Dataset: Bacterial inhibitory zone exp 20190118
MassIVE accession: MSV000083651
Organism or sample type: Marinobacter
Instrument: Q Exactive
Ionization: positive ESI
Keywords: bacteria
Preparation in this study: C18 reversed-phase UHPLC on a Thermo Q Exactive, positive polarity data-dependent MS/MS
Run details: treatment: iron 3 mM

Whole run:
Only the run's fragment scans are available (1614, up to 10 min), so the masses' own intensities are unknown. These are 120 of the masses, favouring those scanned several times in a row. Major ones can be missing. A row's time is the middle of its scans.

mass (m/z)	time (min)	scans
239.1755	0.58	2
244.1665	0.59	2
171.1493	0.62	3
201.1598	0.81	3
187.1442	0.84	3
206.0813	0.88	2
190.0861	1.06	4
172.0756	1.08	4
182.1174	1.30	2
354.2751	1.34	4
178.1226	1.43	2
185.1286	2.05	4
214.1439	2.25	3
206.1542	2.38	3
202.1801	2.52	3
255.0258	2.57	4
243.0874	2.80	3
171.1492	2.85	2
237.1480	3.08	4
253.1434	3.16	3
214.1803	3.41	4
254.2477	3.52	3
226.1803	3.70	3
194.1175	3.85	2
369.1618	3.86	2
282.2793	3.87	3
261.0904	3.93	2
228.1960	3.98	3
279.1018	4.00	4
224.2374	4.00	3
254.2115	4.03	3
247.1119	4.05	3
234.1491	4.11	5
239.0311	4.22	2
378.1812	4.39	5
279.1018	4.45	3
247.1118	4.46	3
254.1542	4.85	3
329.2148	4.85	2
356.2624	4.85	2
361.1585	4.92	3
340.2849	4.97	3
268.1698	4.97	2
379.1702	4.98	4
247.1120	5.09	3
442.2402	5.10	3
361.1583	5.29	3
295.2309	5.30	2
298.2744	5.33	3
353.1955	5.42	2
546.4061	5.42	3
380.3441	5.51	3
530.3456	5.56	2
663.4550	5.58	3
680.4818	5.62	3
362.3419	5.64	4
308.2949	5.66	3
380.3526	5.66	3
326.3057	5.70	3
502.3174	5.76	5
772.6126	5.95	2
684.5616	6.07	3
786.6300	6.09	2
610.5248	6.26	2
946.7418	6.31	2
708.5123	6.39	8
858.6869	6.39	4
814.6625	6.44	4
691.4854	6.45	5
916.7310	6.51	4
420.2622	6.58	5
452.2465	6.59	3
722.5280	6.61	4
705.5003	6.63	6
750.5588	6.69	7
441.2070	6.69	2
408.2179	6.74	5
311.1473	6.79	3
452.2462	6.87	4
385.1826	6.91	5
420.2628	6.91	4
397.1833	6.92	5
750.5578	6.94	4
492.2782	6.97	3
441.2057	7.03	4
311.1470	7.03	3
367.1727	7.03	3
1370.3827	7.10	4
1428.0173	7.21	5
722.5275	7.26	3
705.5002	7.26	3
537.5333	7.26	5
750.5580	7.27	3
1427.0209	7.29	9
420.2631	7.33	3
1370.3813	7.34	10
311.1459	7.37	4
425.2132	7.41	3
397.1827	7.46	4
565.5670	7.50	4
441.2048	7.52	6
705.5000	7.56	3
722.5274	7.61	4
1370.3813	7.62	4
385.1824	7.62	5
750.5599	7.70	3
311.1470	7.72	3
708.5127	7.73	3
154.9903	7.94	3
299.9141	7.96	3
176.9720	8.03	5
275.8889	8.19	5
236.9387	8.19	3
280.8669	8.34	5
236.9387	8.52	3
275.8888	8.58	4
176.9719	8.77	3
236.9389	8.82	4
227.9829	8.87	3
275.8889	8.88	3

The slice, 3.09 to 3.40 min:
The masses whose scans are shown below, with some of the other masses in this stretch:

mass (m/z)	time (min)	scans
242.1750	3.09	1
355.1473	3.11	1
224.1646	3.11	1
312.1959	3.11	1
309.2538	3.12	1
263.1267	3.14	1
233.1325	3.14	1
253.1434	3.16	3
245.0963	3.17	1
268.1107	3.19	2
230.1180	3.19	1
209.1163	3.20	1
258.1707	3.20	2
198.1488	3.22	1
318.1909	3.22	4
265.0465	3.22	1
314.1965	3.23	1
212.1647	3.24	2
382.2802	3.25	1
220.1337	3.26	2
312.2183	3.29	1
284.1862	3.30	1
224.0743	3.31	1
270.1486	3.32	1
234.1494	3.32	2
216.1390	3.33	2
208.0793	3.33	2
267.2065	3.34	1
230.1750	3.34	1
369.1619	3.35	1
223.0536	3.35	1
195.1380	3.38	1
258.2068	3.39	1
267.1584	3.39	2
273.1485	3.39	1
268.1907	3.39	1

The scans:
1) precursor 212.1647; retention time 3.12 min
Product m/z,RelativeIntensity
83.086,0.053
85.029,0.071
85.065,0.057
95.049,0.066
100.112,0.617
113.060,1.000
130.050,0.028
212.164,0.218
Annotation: Composition C12H22NO2+; not identified further.
Peak assignments:
  83.086 C6H11+
  85.029 C4H5O2+
  85.065 C5H9O+
  95.049 C6H7O+
  100.112 C6H14N+
  113.060 C6H9O2+ (C6H13N lost)
  212.164 precursor

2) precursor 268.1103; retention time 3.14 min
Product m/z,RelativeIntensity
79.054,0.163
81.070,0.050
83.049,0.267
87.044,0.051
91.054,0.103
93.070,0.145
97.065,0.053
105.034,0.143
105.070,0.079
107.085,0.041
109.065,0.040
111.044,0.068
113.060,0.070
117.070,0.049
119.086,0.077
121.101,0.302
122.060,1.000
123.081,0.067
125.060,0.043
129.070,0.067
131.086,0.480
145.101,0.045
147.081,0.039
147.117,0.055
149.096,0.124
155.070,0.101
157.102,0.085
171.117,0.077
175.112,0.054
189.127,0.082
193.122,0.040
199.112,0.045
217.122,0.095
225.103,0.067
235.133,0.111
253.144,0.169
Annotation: Fragments with one fitting formula: 171.117 C13H15+, 157.102 C12H13+, 149.096 C10H13O+, 147.117 C11H15+, 131.086 C10H11+, 129.070 C10H9+, 122.060 C7H8NO+, 121.101 C9H13+, 119.086 C9H11+, 113.060 C6H9O2+, 111.044 C6H7O2+, 105.070 C8H9+, 97.065 C6H9O+, 93.070 C7H9+, 91.054 C7H7+, 87.044 C4H7O2+, 83.049 C5H7O+, 79.054 C6H7+. Ranked ion formulas (unconfirmed): C14H19ClNO2+ 0.16.

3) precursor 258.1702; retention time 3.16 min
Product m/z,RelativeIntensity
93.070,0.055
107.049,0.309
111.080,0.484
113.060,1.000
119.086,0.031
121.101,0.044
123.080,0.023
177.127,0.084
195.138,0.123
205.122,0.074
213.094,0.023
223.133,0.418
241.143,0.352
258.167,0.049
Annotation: Composition C13H24NO4+; not identified further. Likely class: Lactones.
Peak assignments:
  93.070 C7H9+
  107.049 C7H7O+
  111.080 C7H11O+
  113.060 C6H9O2+
  121.101 C9H13+
  177.127 C12H17O+
  195.138 C12H19O2+ (CH5NO2 lost)
  205.122 C13H17O2+ (2 H2O + NH3 lost)
  223.133 C13H19O3+ (H2O + NH3 lost)
  241.143 C13H21O4+ (NH3 lost)
  258.167 precursor

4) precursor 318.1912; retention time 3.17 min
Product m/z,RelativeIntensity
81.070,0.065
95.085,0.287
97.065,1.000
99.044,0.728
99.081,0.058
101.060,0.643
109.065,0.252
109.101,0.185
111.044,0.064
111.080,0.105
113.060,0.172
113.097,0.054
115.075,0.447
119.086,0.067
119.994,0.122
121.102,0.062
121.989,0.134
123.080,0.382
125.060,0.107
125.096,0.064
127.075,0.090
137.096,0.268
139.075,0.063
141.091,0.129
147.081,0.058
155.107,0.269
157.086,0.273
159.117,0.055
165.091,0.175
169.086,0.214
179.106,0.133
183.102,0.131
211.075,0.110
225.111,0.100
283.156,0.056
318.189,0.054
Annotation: C15H28NO6+; most likely C15H24O6 as [M+NH4]+. No structure assigned.
Chance of each structure for C15H24O6 [M+NH4]+:
  0.11 CC=COC1C(C2COC(C)(C)O2)OC2OC(C)(C)OC21
  0.89 not listed
Peak assignments:
  81.070 C6H9+
  95.085 C7H11+
  97.065 C6H9O+
  99.044 C5H7O2+
  99.081 C6H11O+
  101.060 C5H9O2+
  109.065 C7H9O+
  109.101 C8H13+
  111.044 C6H7O2+
  111.080 C7H11O+
  113.060 C6H9O2+
  113.097 C7H13O+
  115.075 C6H11O2+
  119.086 C9H11+
  121.102 C9H13+
  125.060 C7H9O2+
  125.096 C8H13O+
  127.075 C7H11O2+
  137.096 C9H13O+
  139.075 C8H11O2+
  141.091 C8H13O2+
  147.081 C10H11O+
  155.107 C9H15O2+
  157.086 C8H13O3+
  159.117 C12H15+
  165.091 C10H13O2+
  169.086 C9H13O3+
  183.102 C10H15O3+
  225.111 C12H17O4+
  318.189 precursor

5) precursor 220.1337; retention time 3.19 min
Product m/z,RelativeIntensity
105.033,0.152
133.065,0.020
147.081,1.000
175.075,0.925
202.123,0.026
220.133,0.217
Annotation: Best ion formula, uncertain: C13H18NO2+.
Peak assignments:
  105.033 C7H5O+
  147.081 C10H11O+ (C3H7NO lost)
  175.075 C11H11O2+ (C2H7N lost)
  220.133 precursor

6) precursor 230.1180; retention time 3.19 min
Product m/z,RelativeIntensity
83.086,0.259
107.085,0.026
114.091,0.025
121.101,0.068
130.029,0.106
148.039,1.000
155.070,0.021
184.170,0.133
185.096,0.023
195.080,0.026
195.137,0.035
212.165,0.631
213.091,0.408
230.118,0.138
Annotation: Best ion formula, uncertain: C14H16NO2+. Another ion of the same compound would help confirm this.
Peak assignments:
  83.086 C6H11+
  121.101 C9H13+
  148.039 C8H6NO2+ (C6H10 lost)
  213.091 C14H13O2+ (NH3 lost)
  230.118 precursor

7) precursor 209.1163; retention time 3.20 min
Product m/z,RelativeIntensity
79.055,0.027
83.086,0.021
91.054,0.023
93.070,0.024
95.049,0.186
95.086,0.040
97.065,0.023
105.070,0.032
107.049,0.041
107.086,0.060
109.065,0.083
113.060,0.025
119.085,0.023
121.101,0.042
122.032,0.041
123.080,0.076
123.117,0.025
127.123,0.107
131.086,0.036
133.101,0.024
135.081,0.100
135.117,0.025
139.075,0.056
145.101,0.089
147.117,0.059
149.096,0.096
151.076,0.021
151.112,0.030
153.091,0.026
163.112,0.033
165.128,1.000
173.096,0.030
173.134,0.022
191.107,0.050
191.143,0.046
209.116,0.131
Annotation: Composition C12H17O3+; not identified further.
Peak assignments:
  95.049 C6H7O+
  107.049 C7H7O+
  107.086 C8H11+
  109.065 C7H9O+
  121.101 C9H13+ (C3H4O3 lost)
  135.081 C9H11O+ (C3H6O2 lost)
  139.075 C8H11O2+ (C4H6O lost)
  145.101 C11H13+ (CH2O2 + H2O lost)
  147.117 C11H15+ (CH2O3 lost)
  149.096 C10H13O+ (C2H4O2 lost)
  165.128 C11H17O+ (CO2 lost)
  191.107 C12H15O2+ (H2O lost)
  209.116 precursor

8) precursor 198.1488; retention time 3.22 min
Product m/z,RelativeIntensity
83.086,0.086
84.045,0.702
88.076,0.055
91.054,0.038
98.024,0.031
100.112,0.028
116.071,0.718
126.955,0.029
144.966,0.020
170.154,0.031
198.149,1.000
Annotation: Composition C11H20NO2+; not identified further.
Peak assignments:
  83.086 C6H11+
  84.045 C4H6NO+
  88.076 C4H10NO+
  91.054 C7H7+
  98.024 C4H4NO2+
  116.071 C5H10NO2+ (C6H10 lost)
  170.154 C10H20NO+ (CO lost)
  198.149 precursor

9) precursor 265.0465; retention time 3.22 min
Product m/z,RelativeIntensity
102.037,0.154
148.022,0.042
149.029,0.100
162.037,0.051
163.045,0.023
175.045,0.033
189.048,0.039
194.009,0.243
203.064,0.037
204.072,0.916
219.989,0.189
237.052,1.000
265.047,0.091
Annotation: Best ion formula, uncertain: C12H13N2OS2+. Likely class: Benzothiazoles.
Chance of each structure for C12H12N2OS2 [M+H]+:
  0.13 CN(C)C=C(SC=O)c1nc2ccccc2s1 (in silico)
  0.87 not listed
Peak assignments:
  102.037 C4H8NS+
  148.022 C8H6NS+
  149.029 C8H7NS+•
  162.037 C9H8NS+
  194.009 C9H8NS2+ (C3H5NO lost)
  204.072 C11H12N2S+•
  219.989 C10H6NOS2+ (C2H7N lost)
  237.052 C11H13N2S2+ (CO lost)
  265.047 precursor

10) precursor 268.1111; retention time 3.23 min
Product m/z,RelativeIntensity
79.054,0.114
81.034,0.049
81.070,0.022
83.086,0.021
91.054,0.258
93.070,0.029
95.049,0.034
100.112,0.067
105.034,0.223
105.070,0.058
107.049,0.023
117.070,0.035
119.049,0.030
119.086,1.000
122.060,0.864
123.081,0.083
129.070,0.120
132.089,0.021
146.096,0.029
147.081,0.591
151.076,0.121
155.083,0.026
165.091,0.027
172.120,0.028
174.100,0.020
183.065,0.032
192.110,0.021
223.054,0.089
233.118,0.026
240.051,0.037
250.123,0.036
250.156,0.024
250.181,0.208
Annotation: Fragments with one fitting formula: 151.076 C9H11O2+, 129.070 C10H9+, 122.060 C7H8NO+, 119.086 C9H11+, 105.070 C8H9+, 100.112 C6H14N+, 91.054 C7H7+, 79.054 C6H7+. Possible markers: 91.054 (benzyl or tropylium). Ranked ion formulas (unconfirmed): C12H18N3O2S+ 0.10.

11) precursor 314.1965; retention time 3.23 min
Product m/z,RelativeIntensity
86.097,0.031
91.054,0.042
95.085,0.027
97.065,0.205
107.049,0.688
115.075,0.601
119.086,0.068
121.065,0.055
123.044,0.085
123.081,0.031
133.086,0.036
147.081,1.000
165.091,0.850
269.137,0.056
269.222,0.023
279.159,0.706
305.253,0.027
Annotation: C16H28NO5+; most likely C16H24O5 as [M+NH4]+. No structure assigned.
Peak assignments:
  91.054 C7H7+
  97.065 C6H9O+
  107.049 C7H7O+
  115.075 C6H11O2+
  119.086 C9H11+
  121.065 C8H9O+
  123.044 C7H7O2+
  147.081 C10H11O+
  165.091 C10H13O2+
  279.159 C16H23O4+ (H2O + NH3 lost)

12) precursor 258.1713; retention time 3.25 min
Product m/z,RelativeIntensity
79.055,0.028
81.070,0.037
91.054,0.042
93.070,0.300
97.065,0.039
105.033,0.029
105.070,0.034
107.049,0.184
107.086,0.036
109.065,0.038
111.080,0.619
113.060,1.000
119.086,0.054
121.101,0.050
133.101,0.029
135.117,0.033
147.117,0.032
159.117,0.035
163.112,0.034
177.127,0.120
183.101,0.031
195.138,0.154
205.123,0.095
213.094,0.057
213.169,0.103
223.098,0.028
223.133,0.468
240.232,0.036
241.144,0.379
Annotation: C13H24NO4+; most likely C13H20O4 as [M+NH4]+. No structure assigned.
Peak assignments:
  91.054 C7H7+
  93.070 C7H9+
  107.049 C7H7O+
  111.080 C7H11O+
  113.060 C6H9O2+
  119.086 C9H11+
  121.101 C9H13+
  177.127 C12H17O+
  195.138 C12H19O2+ (CH5NO2 lost)
  205.123 C13H17O2+ (2 H2O + NH3 lost)
  223.133 C13H19O3+ (H2O + NH3 lost)
  241.144 C13H21O4+ (NH3 lost)

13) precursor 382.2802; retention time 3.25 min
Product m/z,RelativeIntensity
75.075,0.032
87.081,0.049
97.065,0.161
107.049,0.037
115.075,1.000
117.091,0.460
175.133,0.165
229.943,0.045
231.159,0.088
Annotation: C18H40NO7+; most likely C18H36O7 as [M+NH4]+. No structure assigned. Likely class: Organooxygen compounds.
Chance of each structure for C18H36O7 [M+NH4]+:
  0.07 CC(O)COC(C)COC(C)COC(C)COC(C)COCC1CO1 (in silico)
  0.04 CC(O)COC(C)COCC(C)OCC(C)OCC1COC(C)(C)O1
  0.03 CC(=O)COCC(C)OCC(C)OCC(C)OCC(C)OCC(C)O (in silico)
  0.86 not listed
Peak assignments:
  87.081 C5H11O+
  97.065 C6H9O+
  115.075 C6H11O2+
  117.091 C6H13O2+
  175.133 C9H19O3+

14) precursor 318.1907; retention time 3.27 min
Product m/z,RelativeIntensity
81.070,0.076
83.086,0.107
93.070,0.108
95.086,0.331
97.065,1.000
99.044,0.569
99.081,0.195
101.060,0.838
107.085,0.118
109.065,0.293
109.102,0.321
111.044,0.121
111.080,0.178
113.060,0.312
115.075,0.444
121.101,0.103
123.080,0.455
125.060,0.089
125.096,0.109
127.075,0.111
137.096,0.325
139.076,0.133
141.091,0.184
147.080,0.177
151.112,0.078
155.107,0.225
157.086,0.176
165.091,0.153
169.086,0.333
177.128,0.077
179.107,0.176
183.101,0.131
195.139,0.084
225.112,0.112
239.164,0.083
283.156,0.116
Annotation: C15H28NO6+; most likely C15H24O6 as [M+NH4]+. No structure assigned.
Chance of each structure for C15H24O6 [M+NH4]+:
  0.11 CC=COC1C(C2COC(C)(C)O2)OC2OC(C)(C)OC21
  0.89 not listed
Peak assignments:
  81.070 C6H9+
  83.086 C6H11+
  93.070 C7H9+
  95.086 C7H11+
  97.065 C6H9O+
  99.044 C5H7O2+
  99.081 C6H11O+
  101.060 C5H9O2+
  107.085 C8H11+
  109.065 C7H9O+
  109.102 C8H13+
  111.044 C6H7O2+
  111.080 C7H11O+
  113.060 C6H9O2+
  115.075 C6H11O2+
  121.101 C9H13+
  125.060 C7H9O2+
  125.096 C8H13O+
  127.075 C7H11O2+
  137.096 C9H13O+
  139.076 C8H11O2+
  141.091 C8H13O2+
  147.080 C10H11O+
  151.112 C10H15O+
  155.107 C9H15O2+
  157.086 C8H13O3+
  165.091 C10H13O2+
  169.086 C9H13O3+
  177.128 C12H17O+
  183.101 C10H15O3+
  195.139 C12H19O2+
  225.112 C12H17O4+
  239.164 C14H23O3+ (CH5NO3 lost)

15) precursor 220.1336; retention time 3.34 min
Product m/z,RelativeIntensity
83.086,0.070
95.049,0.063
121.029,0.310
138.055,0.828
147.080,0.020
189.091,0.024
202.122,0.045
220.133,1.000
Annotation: C13H18NO2+; most likely C13H17NO2 as [M+H]+. No structure assigned. Likely class: Benzene and substituted derivatives.
Chance of each structure for C13H17NO2 [M+H]+:
  0.10 N-cyclohexyl-4-hydroxybenzamide, O=C(NC1CCCCC1)c1ccc(O)cc1
  0.08 N-cyclohexyl-2-hydroxybenzamide, O=C(NC1CCCCC1)c1ccccc1O
  0.82 not listed
Peak assignments:
  83.086 C6H11+
  95.049 C6H7O+
  121.029 C7H5O2+ (C6H13N lost)
  138.055 C7H8NO2+ (C6H10 lost)
  202.122 C13H16NO+ (H2O lost)
  220.133 precursor

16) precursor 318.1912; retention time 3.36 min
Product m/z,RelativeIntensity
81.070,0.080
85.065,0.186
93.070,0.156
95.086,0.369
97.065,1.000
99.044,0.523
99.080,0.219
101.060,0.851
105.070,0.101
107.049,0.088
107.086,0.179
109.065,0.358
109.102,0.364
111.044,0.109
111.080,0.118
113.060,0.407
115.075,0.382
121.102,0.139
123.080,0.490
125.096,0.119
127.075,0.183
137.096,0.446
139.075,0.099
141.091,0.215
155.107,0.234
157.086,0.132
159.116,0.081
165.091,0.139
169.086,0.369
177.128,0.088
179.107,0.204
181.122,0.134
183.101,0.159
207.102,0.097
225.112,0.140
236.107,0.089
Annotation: C15H28NO6+; most likely C15H24O6 as [M+NH4]+. No structure assigned.
Chance of each structure for C15H24O6 [M+NH4]+:
  0.11 CC=COC1C(C2COC(C)(C)O2)OC2OC(C)(C)OC21
  0.89 not listed
Peak assignments:
  81.070 C6H9+
  85.065 C5H9O+
  93.070 C7H9+
  95.086 C7H11+
  97.065 C6H9O+
  99.044 C5H7O2+
  99.080 C6H11O+
  101.060 C5H9O2+
  105.070 C8H9+
  107.049 C7H7O+
  107.086 C8H11+
  109.065 C7H9O+
  109.102 C8H13+
  111.044 C6H7O2+
  111.080 C7H11O+
  113.060 C6H9O2+
  115.075 C6H11O2+
  121.102 C9H13+
  125.096 C8H13O+
  127.075 C7H11O2+
  137.096 C9H13O+
  139.075 C8H11O2+
  141.091 C8H13O2+
  155.107 C9H15O2+
  157.086 C8H13O3+
  165.091 C10H13O2+
  169.086 C9H13O3+
  177.128 C12H17O+
  181.122 C11H17O2+
  183.101 C10H15O3+
  207.102 C12H15O3+
  225.112 C12H17O4+

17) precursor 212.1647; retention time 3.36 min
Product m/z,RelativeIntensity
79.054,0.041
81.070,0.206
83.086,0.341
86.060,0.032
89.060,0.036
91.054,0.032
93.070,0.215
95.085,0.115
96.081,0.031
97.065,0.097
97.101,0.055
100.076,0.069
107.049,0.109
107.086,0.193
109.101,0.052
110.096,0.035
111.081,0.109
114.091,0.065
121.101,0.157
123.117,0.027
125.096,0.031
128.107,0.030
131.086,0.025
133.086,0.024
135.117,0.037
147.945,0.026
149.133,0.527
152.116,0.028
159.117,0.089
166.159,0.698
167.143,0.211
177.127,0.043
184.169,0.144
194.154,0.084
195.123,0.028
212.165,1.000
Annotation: Composition C12H22NO2+; not identified further.
Peak assignments:
  79.054 C6H7+
  81.070 C6H9+
  83.086 C6H11+
  86.060 C4H8NO+
  91.054 C7H7+
  93.070 C7H9+
  95.085 C7H11+
  96.081 C6H10N+
  97.065 C6H9O+
  97.101 C7H13+
  100.076 C5H10NO+
  107.049 C7H7O+
  107.086 C8H11+
  109.101 C8H13+
  110.096 C7H12N+
  111.081 C7H11O+
  114.091 C6H12NO+ (C6H10O lost)
  121.101 C9H13+ (C3H9NO2 lost)
  125.096 C8H13O+ (C4H9NO lost)
  128.107 C7H14NO+ (C5H8O lost)
  135.117 C10H15+ (C2H7NO2 lost)
  149.133 C11H17+ (CH5NO2 lost)
  159.117 C12H15+ (2 H2O + NH3 lost)
  166.159 C11H20N+ (CH2O2 lost)
  167.143 C11H19O+ (CH3NO lost)
  177.127 C12H17O+ (H2O + NH3 lost)
  184.169 C11H22NO+ (CO lost)
  194.154 C12H20NO+ (H2O lost)
  212.165 precursor

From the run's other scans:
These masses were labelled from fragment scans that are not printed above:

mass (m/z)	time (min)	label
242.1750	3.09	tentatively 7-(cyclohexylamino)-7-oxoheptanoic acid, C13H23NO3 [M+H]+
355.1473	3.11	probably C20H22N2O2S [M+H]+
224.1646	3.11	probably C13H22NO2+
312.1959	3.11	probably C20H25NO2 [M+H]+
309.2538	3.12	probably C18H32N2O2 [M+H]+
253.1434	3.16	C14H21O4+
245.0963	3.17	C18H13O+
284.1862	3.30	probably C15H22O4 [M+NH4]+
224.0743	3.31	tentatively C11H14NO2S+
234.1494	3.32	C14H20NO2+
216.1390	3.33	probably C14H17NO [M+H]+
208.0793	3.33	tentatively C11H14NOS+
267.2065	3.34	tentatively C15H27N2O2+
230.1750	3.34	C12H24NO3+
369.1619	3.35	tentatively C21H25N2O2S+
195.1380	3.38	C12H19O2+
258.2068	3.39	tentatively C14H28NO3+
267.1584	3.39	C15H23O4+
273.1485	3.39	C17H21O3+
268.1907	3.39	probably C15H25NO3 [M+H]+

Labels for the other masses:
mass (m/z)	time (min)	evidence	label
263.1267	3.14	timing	probably [M+Na]+ of the molecule that gives 258.1707 (C13H20O4)
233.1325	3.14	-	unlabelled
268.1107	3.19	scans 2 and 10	unlabelled
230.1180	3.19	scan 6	tentatively C14H16NO2+
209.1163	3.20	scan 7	C12H17O3+
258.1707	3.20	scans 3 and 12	probably C13H20O4 [M+NH4]+
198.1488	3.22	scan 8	C11H20NO2+
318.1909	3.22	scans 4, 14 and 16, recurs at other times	probably C15H24O6 [M+NH4]+ (perhaps background, or a peak's tail)
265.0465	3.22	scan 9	tentatively C12H13N2OS2+
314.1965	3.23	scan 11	probably C16H24O5 [M+NH4]+
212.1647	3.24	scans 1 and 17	C12H22NO2+
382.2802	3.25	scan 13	probably C18H36O7 [M+NH4]+
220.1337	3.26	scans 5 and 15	probably C13H17NO2 [M+H]+
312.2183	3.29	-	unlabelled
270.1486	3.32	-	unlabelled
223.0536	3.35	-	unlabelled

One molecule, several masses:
- At 3.20 min, 2 masses probably come from one molecule, C13H20O4: 258.1707 [M+NH4]+ and 263.1267 [M+Na]+.